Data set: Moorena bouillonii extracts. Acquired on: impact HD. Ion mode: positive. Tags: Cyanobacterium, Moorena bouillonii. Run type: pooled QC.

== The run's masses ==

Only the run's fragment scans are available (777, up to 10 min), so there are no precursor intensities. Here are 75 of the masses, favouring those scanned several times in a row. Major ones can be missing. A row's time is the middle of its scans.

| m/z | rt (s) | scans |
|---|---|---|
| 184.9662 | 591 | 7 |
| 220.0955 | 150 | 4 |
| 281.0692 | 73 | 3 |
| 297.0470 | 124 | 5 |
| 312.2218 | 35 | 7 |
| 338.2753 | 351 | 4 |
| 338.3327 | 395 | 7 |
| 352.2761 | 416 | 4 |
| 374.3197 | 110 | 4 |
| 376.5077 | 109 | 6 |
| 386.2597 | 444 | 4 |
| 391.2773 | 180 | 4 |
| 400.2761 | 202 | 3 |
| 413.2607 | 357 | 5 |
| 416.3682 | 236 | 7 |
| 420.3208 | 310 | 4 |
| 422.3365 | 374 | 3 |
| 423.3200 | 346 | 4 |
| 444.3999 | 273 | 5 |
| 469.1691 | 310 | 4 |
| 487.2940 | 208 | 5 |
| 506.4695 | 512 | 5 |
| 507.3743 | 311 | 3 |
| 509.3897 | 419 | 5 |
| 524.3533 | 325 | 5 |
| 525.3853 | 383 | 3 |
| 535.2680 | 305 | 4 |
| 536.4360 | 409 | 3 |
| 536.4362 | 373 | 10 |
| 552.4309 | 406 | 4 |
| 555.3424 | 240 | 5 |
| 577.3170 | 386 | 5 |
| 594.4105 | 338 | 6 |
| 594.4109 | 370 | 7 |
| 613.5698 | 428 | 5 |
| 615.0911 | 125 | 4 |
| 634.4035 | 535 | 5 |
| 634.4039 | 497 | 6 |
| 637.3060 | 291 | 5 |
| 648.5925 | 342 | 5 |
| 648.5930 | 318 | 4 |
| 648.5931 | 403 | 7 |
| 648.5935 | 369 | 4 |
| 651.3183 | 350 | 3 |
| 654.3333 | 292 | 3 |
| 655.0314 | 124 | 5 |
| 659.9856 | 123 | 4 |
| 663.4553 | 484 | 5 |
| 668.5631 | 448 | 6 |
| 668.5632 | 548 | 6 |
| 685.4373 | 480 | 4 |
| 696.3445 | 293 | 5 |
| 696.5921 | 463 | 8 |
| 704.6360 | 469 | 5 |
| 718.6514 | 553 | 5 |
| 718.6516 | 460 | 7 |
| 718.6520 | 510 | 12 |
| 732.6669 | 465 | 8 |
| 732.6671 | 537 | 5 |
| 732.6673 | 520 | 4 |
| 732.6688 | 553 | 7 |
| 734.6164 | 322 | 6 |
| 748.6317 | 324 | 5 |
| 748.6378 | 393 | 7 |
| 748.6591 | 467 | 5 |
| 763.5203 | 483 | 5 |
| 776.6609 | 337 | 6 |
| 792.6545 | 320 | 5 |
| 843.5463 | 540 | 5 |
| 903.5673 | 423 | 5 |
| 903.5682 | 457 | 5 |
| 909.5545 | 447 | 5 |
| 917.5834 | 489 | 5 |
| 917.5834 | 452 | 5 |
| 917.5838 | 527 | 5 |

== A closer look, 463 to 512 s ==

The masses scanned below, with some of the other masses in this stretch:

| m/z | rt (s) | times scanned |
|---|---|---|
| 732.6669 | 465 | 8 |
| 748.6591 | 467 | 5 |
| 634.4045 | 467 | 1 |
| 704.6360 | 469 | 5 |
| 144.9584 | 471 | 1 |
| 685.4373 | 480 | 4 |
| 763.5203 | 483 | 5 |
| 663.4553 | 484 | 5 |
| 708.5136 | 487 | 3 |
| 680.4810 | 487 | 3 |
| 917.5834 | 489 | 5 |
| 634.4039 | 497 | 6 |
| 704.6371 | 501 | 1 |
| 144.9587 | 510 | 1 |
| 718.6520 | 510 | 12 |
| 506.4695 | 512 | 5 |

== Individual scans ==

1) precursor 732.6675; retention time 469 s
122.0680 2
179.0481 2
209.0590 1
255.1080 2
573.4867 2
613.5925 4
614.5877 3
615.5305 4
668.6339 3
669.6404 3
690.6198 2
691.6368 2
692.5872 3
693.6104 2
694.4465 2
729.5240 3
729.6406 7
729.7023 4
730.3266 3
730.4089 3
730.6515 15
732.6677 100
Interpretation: Neutral losses: C3H6 to 690.6198. Formula candidates: C50H86NO2+, score 0.36. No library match.

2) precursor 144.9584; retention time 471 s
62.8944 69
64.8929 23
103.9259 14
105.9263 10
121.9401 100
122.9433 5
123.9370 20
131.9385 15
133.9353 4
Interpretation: Reads as inorganic or metal-containing ion.

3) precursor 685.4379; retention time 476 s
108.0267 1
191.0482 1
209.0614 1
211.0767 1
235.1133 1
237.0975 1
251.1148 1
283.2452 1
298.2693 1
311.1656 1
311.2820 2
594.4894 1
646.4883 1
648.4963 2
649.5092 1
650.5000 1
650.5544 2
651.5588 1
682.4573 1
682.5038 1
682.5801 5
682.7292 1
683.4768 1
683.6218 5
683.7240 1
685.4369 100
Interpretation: Composition C42H63NaO4P+; not identified further. Another ion of the same compound would help confirm this.

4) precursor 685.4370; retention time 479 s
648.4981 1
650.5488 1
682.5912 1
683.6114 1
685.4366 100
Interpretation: Composition C42H63NaO4P+; not identified further. Another ion of the same compound would help confirm this.

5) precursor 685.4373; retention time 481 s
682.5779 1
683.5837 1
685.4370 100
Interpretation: Tentative composition C42H63NaO4P+. Another ion of the same compound would help confirm this.

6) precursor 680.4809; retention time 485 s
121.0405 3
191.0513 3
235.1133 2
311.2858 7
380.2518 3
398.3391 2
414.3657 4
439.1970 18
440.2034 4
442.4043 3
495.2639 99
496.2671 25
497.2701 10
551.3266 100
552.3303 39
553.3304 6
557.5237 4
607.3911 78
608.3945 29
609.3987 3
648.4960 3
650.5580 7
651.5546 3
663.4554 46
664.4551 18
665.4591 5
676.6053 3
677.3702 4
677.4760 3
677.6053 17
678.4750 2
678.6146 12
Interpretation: [M+NH4]+ of C42H63O4P, probably Tris(2,4-di-tert-butylphenyl)phosphate, CC(C)(C)c1ccc(OP(=O)(Oc2ccc(C(C)(C)C)cc2C(C)(C)C)Oc2ccc(C(C)(C)C)cc2C(C)(C)C)c(C(C)(C)C)c1.

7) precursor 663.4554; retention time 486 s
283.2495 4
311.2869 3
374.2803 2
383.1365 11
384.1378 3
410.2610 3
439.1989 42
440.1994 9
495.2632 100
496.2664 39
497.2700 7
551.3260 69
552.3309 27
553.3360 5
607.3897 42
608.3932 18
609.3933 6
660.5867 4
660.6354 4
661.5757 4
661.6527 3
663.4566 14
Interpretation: Elutes with scan 6, and together they fit one molecule, C42H63O4P, as [M+NH4]+ there and [M+H]+ here. The ion is then C42H64O4P+.

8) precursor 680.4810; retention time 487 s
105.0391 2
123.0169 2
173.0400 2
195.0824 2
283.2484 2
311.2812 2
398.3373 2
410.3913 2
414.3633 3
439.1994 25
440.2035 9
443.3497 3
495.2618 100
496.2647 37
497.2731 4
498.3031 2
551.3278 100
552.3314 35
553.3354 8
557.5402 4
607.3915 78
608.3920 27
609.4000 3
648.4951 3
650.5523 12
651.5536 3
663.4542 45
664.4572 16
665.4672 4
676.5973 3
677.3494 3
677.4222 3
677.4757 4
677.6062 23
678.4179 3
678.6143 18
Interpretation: Tentative composition C42H67NO4P+. This scan alone may not settle the call.

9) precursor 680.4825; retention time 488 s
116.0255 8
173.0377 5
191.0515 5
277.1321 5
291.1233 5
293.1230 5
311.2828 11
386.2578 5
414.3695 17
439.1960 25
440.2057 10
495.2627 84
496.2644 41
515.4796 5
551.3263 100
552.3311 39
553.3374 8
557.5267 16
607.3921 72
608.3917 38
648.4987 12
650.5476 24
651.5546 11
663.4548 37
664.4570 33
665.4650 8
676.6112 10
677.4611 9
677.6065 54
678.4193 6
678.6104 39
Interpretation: Tentative composition C42H67NO4P+.

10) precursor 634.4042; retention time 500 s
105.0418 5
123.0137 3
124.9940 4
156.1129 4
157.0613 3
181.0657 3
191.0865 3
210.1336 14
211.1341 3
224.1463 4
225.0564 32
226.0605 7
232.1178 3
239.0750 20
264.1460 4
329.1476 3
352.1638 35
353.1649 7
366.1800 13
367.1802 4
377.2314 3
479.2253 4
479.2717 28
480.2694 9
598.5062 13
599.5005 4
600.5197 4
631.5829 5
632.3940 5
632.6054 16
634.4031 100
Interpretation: Small ions: 157.0613 C6H9N2O3+, 156.1129 C7H14N3O+. No confident formula. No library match.

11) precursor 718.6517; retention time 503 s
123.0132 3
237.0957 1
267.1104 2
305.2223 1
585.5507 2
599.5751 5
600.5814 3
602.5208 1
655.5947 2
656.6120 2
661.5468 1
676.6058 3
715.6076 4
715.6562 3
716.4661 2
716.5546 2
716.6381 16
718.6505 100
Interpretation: Tentative composition C49H84NO2+. This scan alone may not settle the call.

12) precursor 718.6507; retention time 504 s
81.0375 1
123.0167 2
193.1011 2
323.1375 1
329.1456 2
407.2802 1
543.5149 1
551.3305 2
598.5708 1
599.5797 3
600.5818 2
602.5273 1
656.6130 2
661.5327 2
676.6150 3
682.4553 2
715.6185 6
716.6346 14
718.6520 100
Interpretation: Tentative composition C49H84NO2+. This scan alone may not settle the call.

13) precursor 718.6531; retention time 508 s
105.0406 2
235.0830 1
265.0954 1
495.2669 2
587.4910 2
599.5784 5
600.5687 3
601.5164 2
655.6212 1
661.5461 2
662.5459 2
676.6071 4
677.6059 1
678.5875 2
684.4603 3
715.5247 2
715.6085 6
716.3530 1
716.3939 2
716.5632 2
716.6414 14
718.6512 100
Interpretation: Tentative composition C49H84NO2+. This scan alone may not settle the call.

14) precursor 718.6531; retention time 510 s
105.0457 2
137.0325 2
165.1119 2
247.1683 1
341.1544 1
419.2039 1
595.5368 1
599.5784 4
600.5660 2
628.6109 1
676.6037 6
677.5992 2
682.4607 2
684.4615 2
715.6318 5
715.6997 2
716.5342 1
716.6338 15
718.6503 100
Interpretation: Tentative composition C49H84NO2+. This scan alone may not settle the call.

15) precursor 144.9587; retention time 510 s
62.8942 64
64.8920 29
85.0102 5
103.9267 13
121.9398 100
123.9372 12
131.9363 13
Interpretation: Reads as inorganic or metal-containing ion.

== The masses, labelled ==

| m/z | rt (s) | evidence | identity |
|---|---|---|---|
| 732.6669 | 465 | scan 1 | not assigned |
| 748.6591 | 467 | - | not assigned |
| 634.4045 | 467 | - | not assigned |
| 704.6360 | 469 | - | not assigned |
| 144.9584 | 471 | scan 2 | probably an inorganic or metal-containing ion |
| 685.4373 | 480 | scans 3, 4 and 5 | probably C42H63NaO4P+ |
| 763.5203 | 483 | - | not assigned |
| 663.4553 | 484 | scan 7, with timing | probably [M+H]+ of the molecule that gives 680.4810 (likely Tris(2,4-di-tert-butylphenyl)phosphate), usually a lab contaminant |
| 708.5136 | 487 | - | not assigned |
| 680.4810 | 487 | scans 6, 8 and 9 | likely Tris(2,4-di-tert-butylphenyl)phosphate, C42H63O4P [M+NH4]+, usually a lab contaminant |
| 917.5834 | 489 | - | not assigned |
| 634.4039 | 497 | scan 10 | not assigned |
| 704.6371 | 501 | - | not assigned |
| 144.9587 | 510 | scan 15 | probably an inorganic or metal-containing ion |
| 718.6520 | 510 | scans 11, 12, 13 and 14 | tentatively C49H84NO2+ |
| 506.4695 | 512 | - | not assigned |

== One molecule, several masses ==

- At 487 s, 2 masses probably come from one molecule, likely Tris(2,4-di-tert-butylphenyl)phosphate (C42H63O4P), usually a lab contaminant: 680.4810 [M+NH4]+ and 663.4553 [M+H]+.